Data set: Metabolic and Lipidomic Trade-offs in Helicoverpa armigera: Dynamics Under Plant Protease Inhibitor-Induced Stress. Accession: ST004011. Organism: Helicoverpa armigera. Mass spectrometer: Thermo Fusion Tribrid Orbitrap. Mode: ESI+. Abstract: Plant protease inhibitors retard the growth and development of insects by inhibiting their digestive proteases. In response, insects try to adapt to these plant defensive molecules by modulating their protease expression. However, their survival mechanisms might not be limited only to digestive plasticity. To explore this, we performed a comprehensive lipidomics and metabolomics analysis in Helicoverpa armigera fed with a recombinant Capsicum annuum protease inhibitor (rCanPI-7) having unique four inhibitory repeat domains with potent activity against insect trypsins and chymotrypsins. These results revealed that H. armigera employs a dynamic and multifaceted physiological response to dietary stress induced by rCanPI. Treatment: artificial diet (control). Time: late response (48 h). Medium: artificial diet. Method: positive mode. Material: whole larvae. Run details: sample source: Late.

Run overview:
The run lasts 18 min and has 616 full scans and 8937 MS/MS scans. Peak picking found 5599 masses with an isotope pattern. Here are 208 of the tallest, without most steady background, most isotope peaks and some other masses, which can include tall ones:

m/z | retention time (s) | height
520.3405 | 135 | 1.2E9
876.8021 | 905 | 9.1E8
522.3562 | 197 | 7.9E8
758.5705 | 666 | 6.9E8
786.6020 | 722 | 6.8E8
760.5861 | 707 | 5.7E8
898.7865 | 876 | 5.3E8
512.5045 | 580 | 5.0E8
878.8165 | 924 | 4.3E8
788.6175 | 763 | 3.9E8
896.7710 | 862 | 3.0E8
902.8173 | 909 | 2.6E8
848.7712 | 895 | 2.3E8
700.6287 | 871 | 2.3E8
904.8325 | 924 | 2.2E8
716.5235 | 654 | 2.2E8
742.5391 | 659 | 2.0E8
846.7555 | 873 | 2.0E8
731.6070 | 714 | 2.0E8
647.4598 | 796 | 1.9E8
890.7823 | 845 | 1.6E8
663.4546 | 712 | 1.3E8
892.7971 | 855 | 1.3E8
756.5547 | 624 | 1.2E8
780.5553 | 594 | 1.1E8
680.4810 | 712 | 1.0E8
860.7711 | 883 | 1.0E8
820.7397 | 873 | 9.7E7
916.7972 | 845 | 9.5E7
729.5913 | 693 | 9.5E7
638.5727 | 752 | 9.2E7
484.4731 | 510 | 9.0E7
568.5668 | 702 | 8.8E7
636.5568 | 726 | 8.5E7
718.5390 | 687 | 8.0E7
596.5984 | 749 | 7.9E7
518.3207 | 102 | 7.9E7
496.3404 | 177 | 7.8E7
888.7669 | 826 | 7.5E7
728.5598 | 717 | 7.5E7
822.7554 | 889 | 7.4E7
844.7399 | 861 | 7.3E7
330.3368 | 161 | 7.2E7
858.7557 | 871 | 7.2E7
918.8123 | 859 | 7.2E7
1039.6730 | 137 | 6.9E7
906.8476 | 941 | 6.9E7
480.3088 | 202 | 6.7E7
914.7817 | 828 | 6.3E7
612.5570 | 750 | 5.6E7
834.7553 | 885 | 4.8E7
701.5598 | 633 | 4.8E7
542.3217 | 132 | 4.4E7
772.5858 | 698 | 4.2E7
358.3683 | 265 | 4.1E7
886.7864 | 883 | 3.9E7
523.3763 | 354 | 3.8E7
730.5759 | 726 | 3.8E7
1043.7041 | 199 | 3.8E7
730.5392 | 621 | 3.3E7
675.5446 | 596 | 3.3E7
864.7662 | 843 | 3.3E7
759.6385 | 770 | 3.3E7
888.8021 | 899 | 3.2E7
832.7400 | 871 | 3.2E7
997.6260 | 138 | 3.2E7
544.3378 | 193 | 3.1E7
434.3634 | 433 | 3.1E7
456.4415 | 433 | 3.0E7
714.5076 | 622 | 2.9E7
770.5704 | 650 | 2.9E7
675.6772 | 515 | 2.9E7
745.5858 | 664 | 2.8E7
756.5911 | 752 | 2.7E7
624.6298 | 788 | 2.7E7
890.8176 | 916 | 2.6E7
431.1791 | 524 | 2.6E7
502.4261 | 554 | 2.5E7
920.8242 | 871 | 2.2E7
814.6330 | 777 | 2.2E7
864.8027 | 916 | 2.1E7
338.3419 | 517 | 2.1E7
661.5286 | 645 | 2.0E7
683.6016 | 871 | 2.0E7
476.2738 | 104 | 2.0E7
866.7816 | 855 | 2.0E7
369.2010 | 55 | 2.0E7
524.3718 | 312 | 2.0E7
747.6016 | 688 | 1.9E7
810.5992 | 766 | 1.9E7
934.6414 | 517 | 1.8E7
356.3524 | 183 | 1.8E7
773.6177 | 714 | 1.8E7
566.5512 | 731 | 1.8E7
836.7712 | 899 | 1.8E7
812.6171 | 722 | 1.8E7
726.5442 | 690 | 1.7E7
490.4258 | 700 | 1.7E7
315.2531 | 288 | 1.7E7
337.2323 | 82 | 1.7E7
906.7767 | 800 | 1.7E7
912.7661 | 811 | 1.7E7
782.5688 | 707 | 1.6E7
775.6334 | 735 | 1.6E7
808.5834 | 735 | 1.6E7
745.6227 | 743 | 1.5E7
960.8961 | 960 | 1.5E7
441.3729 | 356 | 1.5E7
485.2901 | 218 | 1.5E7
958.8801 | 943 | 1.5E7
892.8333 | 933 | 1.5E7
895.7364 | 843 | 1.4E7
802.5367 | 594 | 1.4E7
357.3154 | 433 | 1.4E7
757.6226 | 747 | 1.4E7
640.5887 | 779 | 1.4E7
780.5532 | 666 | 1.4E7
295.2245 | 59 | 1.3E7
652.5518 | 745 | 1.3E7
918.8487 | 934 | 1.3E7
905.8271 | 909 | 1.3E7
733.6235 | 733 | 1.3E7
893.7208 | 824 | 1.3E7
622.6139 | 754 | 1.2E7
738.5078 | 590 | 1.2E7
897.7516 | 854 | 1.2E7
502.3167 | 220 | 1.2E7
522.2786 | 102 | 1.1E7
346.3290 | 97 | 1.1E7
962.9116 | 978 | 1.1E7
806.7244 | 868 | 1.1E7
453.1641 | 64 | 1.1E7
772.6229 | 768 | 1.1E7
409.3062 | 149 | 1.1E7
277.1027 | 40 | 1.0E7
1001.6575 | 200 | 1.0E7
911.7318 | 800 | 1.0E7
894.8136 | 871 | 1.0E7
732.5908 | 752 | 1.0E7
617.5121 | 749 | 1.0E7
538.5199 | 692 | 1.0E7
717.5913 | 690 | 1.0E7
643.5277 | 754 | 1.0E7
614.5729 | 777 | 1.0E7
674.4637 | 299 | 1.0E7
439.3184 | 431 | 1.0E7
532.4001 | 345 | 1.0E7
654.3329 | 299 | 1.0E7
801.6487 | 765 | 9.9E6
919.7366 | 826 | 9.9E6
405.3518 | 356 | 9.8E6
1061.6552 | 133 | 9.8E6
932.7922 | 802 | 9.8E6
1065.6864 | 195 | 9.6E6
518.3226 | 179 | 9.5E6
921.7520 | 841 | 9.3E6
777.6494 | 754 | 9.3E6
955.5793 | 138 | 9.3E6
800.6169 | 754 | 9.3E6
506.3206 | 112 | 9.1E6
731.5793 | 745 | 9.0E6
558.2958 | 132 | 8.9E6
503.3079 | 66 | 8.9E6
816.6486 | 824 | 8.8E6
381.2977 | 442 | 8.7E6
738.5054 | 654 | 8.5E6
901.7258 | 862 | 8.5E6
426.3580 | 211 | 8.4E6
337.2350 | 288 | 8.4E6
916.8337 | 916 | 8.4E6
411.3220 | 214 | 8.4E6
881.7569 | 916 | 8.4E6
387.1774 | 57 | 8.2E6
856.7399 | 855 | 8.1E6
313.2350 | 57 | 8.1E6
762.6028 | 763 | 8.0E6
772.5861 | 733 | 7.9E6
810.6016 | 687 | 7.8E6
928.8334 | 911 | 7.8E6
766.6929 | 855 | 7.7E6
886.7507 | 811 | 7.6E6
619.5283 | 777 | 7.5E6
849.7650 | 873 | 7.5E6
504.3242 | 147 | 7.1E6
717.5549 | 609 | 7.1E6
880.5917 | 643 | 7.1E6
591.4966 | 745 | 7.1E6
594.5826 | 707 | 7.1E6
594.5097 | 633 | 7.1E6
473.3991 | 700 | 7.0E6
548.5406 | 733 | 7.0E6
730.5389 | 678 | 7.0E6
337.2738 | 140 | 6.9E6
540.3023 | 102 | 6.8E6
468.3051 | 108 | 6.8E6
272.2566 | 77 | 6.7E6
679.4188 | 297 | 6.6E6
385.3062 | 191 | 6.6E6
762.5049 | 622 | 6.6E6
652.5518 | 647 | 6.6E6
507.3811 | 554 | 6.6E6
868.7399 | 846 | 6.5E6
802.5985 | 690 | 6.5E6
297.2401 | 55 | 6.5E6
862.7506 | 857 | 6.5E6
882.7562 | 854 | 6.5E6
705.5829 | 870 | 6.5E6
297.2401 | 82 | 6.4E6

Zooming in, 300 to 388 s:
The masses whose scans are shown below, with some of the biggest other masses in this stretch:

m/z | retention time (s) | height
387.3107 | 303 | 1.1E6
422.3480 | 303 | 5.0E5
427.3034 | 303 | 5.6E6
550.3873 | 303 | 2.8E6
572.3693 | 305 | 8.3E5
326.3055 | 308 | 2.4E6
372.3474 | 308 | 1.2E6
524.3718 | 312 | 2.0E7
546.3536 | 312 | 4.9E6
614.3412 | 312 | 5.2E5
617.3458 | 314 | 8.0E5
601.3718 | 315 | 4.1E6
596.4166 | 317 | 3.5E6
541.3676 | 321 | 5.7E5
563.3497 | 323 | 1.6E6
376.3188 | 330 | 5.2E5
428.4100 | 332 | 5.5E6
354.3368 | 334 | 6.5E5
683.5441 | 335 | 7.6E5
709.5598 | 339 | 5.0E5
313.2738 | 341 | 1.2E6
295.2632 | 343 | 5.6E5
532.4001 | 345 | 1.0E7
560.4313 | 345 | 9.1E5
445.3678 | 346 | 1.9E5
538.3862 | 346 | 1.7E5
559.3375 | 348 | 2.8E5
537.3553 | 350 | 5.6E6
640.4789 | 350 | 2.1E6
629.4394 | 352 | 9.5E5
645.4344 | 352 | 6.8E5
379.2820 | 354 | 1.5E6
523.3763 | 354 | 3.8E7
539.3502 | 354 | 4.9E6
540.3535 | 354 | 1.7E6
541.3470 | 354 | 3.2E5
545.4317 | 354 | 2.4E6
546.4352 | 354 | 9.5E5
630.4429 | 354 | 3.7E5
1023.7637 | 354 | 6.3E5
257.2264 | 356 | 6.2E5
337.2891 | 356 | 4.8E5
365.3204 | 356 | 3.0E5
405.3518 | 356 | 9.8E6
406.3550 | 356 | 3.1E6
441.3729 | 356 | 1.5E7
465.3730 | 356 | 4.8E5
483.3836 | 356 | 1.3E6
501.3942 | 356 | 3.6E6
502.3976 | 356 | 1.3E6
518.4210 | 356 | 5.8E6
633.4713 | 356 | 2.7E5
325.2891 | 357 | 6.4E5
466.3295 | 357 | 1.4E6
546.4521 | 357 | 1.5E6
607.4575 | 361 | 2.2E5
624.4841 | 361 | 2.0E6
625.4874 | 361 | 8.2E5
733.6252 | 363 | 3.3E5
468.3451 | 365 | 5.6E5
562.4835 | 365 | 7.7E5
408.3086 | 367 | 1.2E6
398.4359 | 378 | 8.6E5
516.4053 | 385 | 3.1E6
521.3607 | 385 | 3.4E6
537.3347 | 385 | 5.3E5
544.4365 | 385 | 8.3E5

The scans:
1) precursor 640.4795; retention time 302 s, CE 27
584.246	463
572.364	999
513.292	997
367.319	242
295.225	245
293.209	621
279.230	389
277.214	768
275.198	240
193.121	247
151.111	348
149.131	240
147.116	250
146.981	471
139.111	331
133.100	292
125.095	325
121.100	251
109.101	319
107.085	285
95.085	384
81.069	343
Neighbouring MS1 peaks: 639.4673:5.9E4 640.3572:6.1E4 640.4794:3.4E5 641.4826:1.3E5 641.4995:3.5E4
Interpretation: Best ion formula, uncertain: C36H66NO8+. (p = 0.65).
Annotated peaks:
  81.069 C6H9+
  95.085 C7H11+
  107.085 C8H11+
  109.101 C8H13+
  121.100 C9H13+
  125.095 C8H13O+
  133.100 C10H13+
  139.111 C9H15O+
  147.116 C11H15+
  149.131 C11H17+
  151.111 C10H15O+
  193.121 C12H17O2+
  275.198 C18H27O2+
  277.214 C18H29O2+
  279.230 C18H31O2+
  293.209 C18H29O3+
  295.225 C18H31O3+
  367.319 C23H43O3+

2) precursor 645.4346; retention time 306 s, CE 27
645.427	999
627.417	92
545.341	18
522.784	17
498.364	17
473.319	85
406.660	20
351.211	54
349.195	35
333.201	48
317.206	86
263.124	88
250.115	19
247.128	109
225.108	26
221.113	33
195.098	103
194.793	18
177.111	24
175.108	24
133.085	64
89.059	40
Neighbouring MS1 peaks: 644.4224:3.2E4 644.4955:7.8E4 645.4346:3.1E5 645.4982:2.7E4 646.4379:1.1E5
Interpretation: Best ion formula, uncertain: C36H62NaO8+. (p = 0.59).
Annotated peaks:
  175.108 C10H16NaO+
  195.098 C9H16NaO3+
  221.113 C11H18NaO3+
  225.108 C10H18NaO4+
  247.128 C13H20NaO3+
  263.124 C13H20NaO4+
  317.206 C18H30NaO3+
  333.201 C18H30NaO4+
  349.195 C18H30NaO5+
  351.211 C18H32NaO5+
  473.319 C27H46NaO5+
  498.364 C30H51NaO4+•
  545.341 C30H50NaO7+
  645.427 precursor

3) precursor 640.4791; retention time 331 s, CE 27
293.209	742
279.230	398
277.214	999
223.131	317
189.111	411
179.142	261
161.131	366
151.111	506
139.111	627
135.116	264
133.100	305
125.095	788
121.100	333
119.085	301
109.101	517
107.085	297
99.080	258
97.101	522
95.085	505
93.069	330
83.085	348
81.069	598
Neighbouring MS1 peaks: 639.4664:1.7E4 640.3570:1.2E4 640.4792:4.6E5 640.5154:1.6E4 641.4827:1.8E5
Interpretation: Best ion formula, uncertain: C36H66NO8+. (p = 0.51).
Annotated peaks:
  81.069 C6H9+
  83.085 C6H11+
  93.069 C7H9+
  95.085 C7H11+
  97.101 C7H13+
  99.080 C6H11O+
  107.085 C8H11+
  109.101 C8H13+
  119.085 C9H11+
  121.100 C9H13+
  125.095 C8H13O+
  133.100 C10H13+
  135.116 C10H15+
  139.111 C9H15O+
  151.111 C10H15O+
  161.131 C12H17+
  179.142 C12H19O+
  189.111 C9H17O4+
  223.131 C13H19O3+
  277.214 C18H29O2+
  279.230 C18H31O2+
  293.209 C18H29O3+

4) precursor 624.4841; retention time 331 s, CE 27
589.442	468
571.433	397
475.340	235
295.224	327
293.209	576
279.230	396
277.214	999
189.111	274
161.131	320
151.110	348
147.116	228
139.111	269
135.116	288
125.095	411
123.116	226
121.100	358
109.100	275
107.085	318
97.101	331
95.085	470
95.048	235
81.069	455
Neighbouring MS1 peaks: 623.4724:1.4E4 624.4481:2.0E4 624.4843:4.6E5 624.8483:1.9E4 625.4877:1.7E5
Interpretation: Best ion formula, uncertain: C36H66NO7+. This scan alone may not settle the call. (p = 0.90).
Annotated peaks:
  81.069 C6H9+
  95.048 C6H7O+
  95.085 C7H11+
  97.101 C7H13+
  107.085 C8H11+
  109.100 C8H13+
  121.100 C9H13+
  123.116 C9H15+
  125.095 C8H13O+
  135.116 C10H15+
  139.111 C9H15O+
  147.116 C11H15+
  151.110 C10H15O+
  161.131 C12H17+
  189.111 C9H17O4+
  277.214 C18H29O2+
  279.230 C18H31O2+
  293.209 C18H29O3+
  295.224 C18H31O3+
  571.433 C36H59O5+ (2 H2O + NH3 lost)
  589.442 C36H61O6+ (H2O + NH3 lost)

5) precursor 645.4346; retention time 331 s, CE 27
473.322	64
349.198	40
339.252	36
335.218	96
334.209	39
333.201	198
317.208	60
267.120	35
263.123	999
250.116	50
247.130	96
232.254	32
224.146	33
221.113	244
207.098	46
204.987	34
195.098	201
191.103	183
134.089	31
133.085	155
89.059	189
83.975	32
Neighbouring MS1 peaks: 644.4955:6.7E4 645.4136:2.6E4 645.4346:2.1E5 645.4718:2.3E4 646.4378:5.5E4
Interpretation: Best ion formula, uncertain: C36H62NaO8+. (p = 0.59).
Annotated peaks:
  191.103 C10H16NaO2+
  195.098 C9H16NaO3+
  207.098 C10H16NaO3+
  221.113 C11H18NaO3+
  247.130 C13H20NaO3+
  263.123 C13H20NaO4+
  317.208 C18H30NaO3+
  333.201 C18H30NaO4+
  335.218 C18H32NaO4+
  349.198 C20H29O5+

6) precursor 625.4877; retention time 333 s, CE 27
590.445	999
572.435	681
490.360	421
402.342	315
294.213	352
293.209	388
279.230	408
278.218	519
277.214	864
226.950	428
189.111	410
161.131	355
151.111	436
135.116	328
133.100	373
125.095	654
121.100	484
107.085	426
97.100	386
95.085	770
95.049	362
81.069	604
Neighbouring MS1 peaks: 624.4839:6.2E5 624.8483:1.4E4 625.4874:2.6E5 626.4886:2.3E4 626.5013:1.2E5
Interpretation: Likely formula C36H62O7 ([M+NH4]+, ion C36H66NO7+). What was isolated is the M+1 isotope of that ion. (p = 0.83)

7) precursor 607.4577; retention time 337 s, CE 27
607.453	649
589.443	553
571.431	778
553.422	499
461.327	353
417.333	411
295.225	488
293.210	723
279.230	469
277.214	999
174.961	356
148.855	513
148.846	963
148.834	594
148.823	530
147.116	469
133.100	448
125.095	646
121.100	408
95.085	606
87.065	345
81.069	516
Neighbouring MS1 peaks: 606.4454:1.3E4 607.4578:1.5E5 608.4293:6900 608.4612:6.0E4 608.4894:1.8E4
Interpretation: Best ion formula, uncertain: C36H63O7+. (p = 0.84).
Ranked candidates for C36H62O7 [M+H]+:
  Irpexan, CC(C)=CCCC(C)=CCCC(C)=CCCC(OC1OC(CO)C(O)C(O)C1O)C(C)(O)CCC=C(C)CCC=C(C)C: 0.13
  CCCCCCCCCC=CCCC(O)C1CCC(C(O)CCCCCC(=O)CCCCC2CC(CC(C)=O)C(=O)O2)O1: 0.06
  something else: 0.81
Annotated peaks:
  81.069 C6H9+
  95.085 C7H11+
  121.100 C9H13+
  125.095 C8H13O+
  133.100 C10H13+
  147.116 C11H15+
  277.214 C18H29O2+
  279.230 C18H31O2+
  293.210 C18H29O3+
  295.225 C18H31O3+
  417.333 C27H45O3+
  553.422 C36H57O4+ (3 H2O lost)
  571.431 C36H59O5+ (2 H2O lost)
  589.443 C36H61O6+ (H2O lost)
  607.453 precursor

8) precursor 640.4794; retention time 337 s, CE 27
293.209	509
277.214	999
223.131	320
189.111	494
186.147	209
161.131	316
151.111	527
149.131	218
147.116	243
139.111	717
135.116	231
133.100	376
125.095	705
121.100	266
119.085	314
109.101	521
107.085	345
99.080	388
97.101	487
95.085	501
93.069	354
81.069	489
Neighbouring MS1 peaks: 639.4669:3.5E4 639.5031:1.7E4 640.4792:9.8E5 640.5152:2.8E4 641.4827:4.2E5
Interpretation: Best ion formula, uncertain: C36H66NO8+. (p = 0.51).
Annotated peaks:
  81.069 C6H9+
  93.069 C7H9+
  95.085 C7H11+
  97.101 C7H13+
  99.080 C6H11O+
  107.085 C8H11+
  109.101 C8H13+
  119.085 C9H11+
  121.100 C9H13+
  125.095 C8H13O+
  133.100 C10H13+
  135.116 C10H15+
  139.111 C9H15O+
  147.116 C11H15+
  149.131 C11H17+
  151.111 C10H15O+
  161.131 C12H17+
  186.147 C10H20NO2+
  189.111 C9H17O4+
  223.131 C13H19O3+
  277.214 C18H29O2+
  293.209 C18H29O3+

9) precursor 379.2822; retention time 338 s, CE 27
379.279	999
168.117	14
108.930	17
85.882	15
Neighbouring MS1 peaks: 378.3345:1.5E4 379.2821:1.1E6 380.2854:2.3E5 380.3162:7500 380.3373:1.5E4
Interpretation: Ion formula C21H40NaO4+; adduct and structure open. Another ion of the same compound would help confirm this.

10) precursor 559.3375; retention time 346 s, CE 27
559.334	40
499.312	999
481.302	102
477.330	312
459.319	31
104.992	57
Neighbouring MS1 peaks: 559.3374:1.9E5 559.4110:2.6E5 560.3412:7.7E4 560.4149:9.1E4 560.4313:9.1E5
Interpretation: Losses from the precursor: C2H4O2 to 499.312. Tentative formulas, best first: C27H53NaO8P+ 0.74. Top candidate: [M+Na]+ of C27H53O8P. If C27H53NaO8P+: fragment formulas: 499.312 C25H49NaO6P+, 481.302 C25H47NaO5P+. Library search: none. The spectrum may be mixed.

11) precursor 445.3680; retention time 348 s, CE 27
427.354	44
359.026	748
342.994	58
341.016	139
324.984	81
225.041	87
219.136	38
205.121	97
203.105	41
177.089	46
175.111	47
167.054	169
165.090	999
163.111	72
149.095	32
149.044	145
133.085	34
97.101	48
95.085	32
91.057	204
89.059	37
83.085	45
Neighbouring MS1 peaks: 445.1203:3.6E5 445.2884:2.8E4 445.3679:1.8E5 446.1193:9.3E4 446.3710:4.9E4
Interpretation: Best ion formula, uncertain: C29H49O3+. Some main peaks are unassigned, so the spectrum may be mixed. The spectrum may be mixed.

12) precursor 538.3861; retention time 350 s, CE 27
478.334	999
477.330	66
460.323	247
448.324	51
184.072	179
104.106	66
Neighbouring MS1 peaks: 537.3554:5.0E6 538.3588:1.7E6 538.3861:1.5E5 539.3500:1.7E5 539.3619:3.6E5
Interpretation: Ion formula C27H57NO7P+; adduct and structure open. The spectrum may be mixed.

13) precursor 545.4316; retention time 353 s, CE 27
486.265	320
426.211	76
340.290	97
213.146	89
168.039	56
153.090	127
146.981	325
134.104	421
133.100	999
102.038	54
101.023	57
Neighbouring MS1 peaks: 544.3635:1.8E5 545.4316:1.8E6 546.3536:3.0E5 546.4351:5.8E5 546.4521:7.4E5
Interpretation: Low-mass fragments fit 168.039 C6H6N3O3+, 133.100 C10H13+, 101.023 C4H5O3+. Formula: undetermined. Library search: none.

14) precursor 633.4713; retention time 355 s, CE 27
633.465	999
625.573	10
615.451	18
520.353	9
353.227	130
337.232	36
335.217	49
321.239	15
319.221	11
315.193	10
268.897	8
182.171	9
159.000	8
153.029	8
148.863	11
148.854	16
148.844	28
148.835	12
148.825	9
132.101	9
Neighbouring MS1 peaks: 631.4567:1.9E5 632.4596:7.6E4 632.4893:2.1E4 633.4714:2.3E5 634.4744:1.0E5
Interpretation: Best ion formula, uncertain: C36H66NaO7+. This spectrum alone may not be enough to confirm it. (p = 0.78).
Annotated peaks:
  315.193 C20H27O3+
  321.239 C18H34NaO3+
  335.217 C18H32NaO4+
  337.232 C18H34NaO4+
  353.227 C18H34NaO5+
  633.465 precursor

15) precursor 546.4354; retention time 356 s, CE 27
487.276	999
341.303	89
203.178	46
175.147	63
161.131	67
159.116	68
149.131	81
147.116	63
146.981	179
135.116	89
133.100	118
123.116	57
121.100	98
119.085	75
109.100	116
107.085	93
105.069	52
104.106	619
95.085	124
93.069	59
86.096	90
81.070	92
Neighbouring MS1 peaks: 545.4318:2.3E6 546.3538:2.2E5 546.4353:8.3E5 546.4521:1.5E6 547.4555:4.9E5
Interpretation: Low-mass fragments fit 161.131 C12H17+, 159.116 C12H15+, 149.131 C11H17+, 147.116 C11H15+, 135.116 C10H15+, 133.100 C10H13+, 123.116 C9H15+, 121.100 C9H13+, 119.085 C9H11+, 109.100 C8H13+, 107.085 C8H11+, 105.069 C8H9+, 104.106 C5H14NO+, 95.085 C7H11+, 93.069 C7H9+, 86.096 C5H12N+, 81.070 C6H9+. Often a marker: 104.106 (choline); isomers are possible. Formula: undetermined. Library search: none. The spectrum may be mixed.

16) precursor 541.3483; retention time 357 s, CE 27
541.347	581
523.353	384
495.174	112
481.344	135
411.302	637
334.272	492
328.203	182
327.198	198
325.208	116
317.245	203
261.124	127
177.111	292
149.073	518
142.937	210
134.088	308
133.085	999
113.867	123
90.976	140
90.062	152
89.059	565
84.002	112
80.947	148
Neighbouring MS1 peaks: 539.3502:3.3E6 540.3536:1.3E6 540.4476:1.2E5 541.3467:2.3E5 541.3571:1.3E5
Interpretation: Low-mass fragments fit 133.085 C6H13O3+, 89.059 C4H9O2+. Often a marker: 133.085 (polyethylene glycol unit), 89.059 (polyethylene glycol unit); isomers are possible. Formula: undetermined. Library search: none.

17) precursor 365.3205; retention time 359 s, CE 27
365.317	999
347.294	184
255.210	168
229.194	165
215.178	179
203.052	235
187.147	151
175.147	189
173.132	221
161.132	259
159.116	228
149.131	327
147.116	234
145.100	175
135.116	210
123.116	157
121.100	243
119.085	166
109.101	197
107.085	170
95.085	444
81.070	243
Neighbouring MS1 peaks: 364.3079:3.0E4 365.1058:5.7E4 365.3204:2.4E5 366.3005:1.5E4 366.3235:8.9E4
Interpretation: Best ion formula, uncertain: C27H41+. (p = 0.88).
Annotated peaks:
  81.070 C6H9+
  95.085 C7H11+
  107.085 C8H11+
  109.101 C8H13+
  119.085 C9H11+
  121.100 C9H13+
  123.116 C9H15+
  135.116 C10H15+
  145.100 C11H13+
  147.116 C11H15+
  149.131 C11H17+
  159.116 C12H15+
  161.132 C12H17+
  173.132 C13H17+
  175.147 C13H19+
  187.147 C14H19+
  215.178 C16H23+
  229.194 C17H25+
  255.210 C19H27+
  365.317 precursor

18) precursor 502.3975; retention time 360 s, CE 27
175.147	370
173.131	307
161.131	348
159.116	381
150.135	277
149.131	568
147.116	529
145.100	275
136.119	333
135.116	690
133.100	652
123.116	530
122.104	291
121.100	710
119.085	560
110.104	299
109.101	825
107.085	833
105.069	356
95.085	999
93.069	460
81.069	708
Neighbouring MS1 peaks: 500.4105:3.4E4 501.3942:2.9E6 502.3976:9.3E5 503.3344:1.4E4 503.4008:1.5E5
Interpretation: Ion formula C32H53O4+; adduct and structure open. (p = 0.96) Class: Prenol lipids. What was isolated is the M+1 isotope of that ion.

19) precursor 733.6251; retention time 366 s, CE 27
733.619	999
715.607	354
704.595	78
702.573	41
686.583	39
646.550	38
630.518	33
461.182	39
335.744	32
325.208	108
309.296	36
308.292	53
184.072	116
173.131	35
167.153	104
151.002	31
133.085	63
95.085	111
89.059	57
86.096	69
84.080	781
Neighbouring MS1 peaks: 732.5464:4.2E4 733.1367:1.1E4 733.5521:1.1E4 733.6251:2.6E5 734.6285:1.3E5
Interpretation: Low-mass fragments fit 167.153 C10H19N2+, 95.085 C7H11+, 89.059 C4H9O2+, 86.096 C5H12N+, 84.080 C5H10N+. Often a marker: 84.080 (lysine or pipecolate immonium); isomers are possible. Tentative formulas, best first: C48H81N2O3+ 0.29. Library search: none.

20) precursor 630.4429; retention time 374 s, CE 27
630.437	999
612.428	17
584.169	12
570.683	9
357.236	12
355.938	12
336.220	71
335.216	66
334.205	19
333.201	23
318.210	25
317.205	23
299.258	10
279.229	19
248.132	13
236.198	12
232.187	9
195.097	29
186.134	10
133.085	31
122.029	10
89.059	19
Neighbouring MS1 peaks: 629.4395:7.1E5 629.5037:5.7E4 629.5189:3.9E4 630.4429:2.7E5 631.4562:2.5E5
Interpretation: Best ion formula, uncertain: C36H62NaO7+. What was isolated is the M+1 isotope of that ion.

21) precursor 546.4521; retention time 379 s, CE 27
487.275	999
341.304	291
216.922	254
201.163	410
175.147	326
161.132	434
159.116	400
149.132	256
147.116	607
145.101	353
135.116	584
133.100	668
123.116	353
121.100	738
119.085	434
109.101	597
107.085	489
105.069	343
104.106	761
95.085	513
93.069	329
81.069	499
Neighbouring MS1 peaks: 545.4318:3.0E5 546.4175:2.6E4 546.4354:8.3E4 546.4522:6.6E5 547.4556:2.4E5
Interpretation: Best ion formula, uncertain: C34H60NO4+. (p = 0.62).
Annotated peaks:
  81.069 C6H9+
  93.069 C7H9+
  95.085 C7H11+
  105.069 C8H9+
  107.085 C8H11+
  109.101 C8H13+
  119.085 C9H11+
  121.100 C9H13+
  123.116 C9H15+
  133.100 C10H13+
  135.116 C10H15+
  145.101 C11H13+
  147.116 C11H15+
  149.132 C11H17+
  159.116 C12H15+
  161.132 C12H17+
  175.147 C13H19+
  201.163 C15H21+
  341.304 C21H41O3+

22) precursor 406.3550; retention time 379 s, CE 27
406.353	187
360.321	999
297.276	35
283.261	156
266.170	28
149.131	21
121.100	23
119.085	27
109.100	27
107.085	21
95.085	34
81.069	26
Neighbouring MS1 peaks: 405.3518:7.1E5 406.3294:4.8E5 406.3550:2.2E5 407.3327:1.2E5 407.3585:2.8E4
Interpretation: Ion formula C30H45+; adduct and structure open. What was isolated is the M+1 isotope of that ion. The spectrum may be mixed.

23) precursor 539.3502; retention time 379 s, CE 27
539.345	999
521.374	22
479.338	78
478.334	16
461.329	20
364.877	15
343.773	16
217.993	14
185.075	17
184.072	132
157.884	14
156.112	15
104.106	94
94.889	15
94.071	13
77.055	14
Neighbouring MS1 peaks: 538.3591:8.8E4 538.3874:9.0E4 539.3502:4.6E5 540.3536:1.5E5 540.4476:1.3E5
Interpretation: Low-mass fragments fit 156.112 C7H14N3O+, 104.106 C5H14NO+. Often a marker: 104.106 (choline); isomers are possible. Formula: undetermined. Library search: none.

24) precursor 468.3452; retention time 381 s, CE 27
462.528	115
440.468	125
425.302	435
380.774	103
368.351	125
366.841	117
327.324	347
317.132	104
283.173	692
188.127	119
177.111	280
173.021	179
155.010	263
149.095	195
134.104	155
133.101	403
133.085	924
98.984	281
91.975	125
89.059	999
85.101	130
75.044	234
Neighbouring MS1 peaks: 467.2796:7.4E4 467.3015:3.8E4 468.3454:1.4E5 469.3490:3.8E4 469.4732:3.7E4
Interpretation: A weak lead: LPE O-18:0, C23H50NO6P, [M+H]+. This scan alone may not settle the call. (p = 0.68).
Annotated peaks:
  75.044 C3H7O2+
  85.101 C6H13+
  98.984 H4O4P+
  133.101 C10H13+
  149.095 C10H13O+
  155.010 C3H8O5P+
  173.021 C3H10O6P+
  188.127 C9H18NO3+
  327.324 C21H43O2+
  368.351 C23H46NO2+
  425.302 C21H46O6P+ (C2H5N lost)

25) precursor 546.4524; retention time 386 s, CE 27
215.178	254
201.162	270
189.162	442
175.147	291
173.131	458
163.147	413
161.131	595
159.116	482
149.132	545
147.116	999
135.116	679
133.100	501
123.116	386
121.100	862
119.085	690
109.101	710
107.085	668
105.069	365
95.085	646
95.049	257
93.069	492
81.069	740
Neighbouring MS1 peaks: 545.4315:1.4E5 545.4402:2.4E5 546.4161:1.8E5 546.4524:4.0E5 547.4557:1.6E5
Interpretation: Best ion formula, uncertain: C34H60NO4+. (p = 0.62).
Annotated peaks:
  81.069 C6H9+
  93.069 C7H9+
  95.049 C6H7O+
  95.085 C7H11+
  105.069 C8H9+
  107.085 C8H11+
  109.101 C8H13+
  119.085 C9H11+
  121.100 C9H13+
  123.116 C9H15+
  133.100 C10H13+
  135.116 C10H15+
  147.116 C11H15+
  149.132 C11H17+
  159.116 C12H15+
  161.131 C12H17+
  163.147 C12H19+
  173.131 C13H17+
  175.147 C13H19+
  189.162 C14H21+
  201.162 C15H21+
  215.178 C16H23+

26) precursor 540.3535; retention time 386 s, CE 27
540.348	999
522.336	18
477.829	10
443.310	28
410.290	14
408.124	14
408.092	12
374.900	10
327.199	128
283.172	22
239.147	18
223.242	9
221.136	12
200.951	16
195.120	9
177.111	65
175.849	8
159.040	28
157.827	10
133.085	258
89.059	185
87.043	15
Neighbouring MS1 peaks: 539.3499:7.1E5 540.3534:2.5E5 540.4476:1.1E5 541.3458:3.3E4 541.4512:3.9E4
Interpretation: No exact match. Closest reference: 3-hydroxyoctadecanoyl glutamic acid, CCCCCCCCCCCCCCCC(O)CC(=O)NC(CCC(=O)O)C(=O)O ([M+Na]+ 452.2983), shifted by +88.0524 (+C4H8O2). Formula C27H51NO8, [M+Na]+. The scaffold is a hypothesis.
Annotated peaks:
  87.043 C4H7O2+
  239.147 C10H23O6+
  283.172 C12H27O7+
  327.199 C14H31O8+
  540.348 precursor

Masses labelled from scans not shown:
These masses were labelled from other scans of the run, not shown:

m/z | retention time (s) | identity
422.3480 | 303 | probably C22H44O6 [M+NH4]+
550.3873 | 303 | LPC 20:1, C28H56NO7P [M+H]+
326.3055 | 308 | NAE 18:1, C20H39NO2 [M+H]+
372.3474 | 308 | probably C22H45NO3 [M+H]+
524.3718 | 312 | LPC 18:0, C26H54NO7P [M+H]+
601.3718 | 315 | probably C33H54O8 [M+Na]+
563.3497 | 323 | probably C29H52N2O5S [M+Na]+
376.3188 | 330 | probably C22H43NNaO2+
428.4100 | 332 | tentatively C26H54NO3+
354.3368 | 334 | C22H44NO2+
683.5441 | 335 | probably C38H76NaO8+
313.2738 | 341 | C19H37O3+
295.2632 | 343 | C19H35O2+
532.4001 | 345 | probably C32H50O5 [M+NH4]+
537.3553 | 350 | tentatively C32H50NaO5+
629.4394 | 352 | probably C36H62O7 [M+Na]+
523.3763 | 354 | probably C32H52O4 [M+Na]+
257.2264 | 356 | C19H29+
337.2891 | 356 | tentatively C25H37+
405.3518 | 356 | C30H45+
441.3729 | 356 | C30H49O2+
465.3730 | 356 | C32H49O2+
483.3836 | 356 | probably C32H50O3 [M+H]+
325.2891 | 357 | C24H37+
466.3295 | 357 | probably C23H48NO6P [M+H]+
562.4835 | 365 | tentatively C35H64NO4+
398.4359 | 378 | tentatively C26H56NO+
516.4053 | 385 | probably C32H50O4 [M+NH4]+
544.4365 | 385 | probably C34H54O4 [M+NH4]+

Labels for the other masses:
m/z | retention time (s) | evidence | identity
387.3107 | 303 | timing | probably [M+H-H2O]+ of the molecule that gives 422.3480 (C22H44O6)
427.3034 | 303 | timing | probably [M+Na]+ of the molecule that gives 422.3480 (C22H44O6)
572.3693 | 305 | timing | probably [M+Na]+ of the molecule that gives 550.3873 (LPC 20:1)
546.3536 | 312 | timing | probably [M+Na]+ of the molecule that gives 524.3718 (LPC 18:0)
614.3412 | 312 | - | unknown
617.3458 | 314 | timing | probably [M+K]+ of the molecule that gives 601.3718 (C33H54O8)
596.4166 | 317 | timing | probably [M+NH4]+ of the molecule that gives 601.3718 (C33H54O8)
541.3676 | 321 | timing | probably [M+H]+ of the molecule that gives 563.3497 (C29H52N2O5S)
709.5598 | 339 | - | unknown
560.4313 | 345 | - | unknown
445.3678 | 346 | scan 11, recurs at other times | tentatively C29H49O3+ (the spectrum may be mixed) (perhaps background, or a peak's tail)
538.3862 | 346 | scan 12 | probably C27H57NO7P+ (the spectrum may be mixed)
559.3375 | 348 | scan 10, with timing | probably [M+2Na-H]+ of the molecule that gives 532.4001 (C32H50O5)
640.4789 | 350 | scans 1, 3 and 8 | tentatively C36H66NO8+
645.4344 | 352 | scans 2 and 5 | tentatively C36H62NaO8+
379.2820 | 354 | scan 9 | probably C21H40NaO4+
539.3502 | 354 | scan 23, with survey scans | probably an isotope peak of 537.3553
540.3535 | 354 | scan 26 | probably C27H51NO8 [M+Na]+
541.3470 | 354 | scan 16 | unknown
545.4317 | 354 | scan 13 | unknown
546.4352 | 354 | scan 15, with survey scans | probably an isotope peak of 545.4317
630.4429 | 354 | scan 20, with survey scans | probably an isotope peak of 629.4394
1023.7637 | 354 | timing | probably [2M+Na]+ of the molecule that gives 523.3763 (C32H52O4)
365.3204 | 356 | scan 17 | tentatively C27H41+
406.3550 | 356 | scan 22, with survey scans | probably an isotope peak of 405.3518
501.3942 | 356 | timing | probably [M+H]+ of the molecule that gives 523.3763 (C32H52O4)
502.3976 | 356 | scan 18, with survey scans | probably an isotope peak of 501.3942
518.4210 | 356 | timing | probably [M+NH4]+ of the molecule that gives 523.3763 (C32H52O4)
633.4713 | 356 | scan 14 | tentatively C36H66NaO7+
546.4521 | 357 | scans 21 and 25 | tentatively C34H60NO4+
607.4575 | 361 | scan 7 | tentatively C36H63O7+
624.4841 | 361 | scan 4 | tentatively C36H66NO7+
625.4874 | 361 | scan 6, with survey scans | probably an isotope peak of 624.4841
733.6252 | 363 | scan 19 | unknown
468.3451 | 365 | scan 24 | tentatively LPE O-18:0, C23H50NO6P [M+H]+
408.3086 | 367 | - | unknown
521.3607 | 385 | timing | probably [M+Na]+ of the molecule that gives 516.4053 (C32H50O4)
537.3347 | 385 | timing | probably [M+K]+ of the molecule that gives 516.4053 (C32H50O4)

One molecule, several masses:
- At 303 s, 2 masses probably come from one molecule, LPC 20:1 (C28H56NO7P): 550.3873 [M+H]+ and 572.3693 [M+Na]+.
- At 303 s, 3 masses probably come from one molecule, C22H44O6: 422.3480 [M+NH4]+, 427.3034 [M+Na]+ and 387.3107 [M+H-H2O]+.
- At 312 s, 2 masses probably come from one molecule, LPC 18:0 (C26H54NO7P): 524.3718 [M+H]+ and 546.3536 [M+Na]+.
- At 315 s, 3 masses probably come from one molecule, C33H54O8: 601.3718 [M+Na]+, 596.4166 [M+NH4]+ and 617.3458 [M+K]+.
- At 323 s, 2 masses probably come from one molecule, C29H52N2O5S: 563.3497 [M+Na]+ and 541.3676 [M+H]+.
- At 345 s, 2 masses probably come from one molecule, C32H50O5: 532.4001 [M+NH4]+ and 559.3375 [M+2Na-H]+.
- At 354 s, 4 masses probably come from one molecule, C32H52O4: 523.3763 [M+Na]+, 501.3942 [M+H]+, 518.4210 [M+NH4]+ and 1023.7637 [2M+Na]+.
- At 385 s, 3 masses probably come from one molecule, C32H50O4: 516.4053 [M+NH4]+, 521.3607 [M+Na]+ and 537.3347 [M+K]+.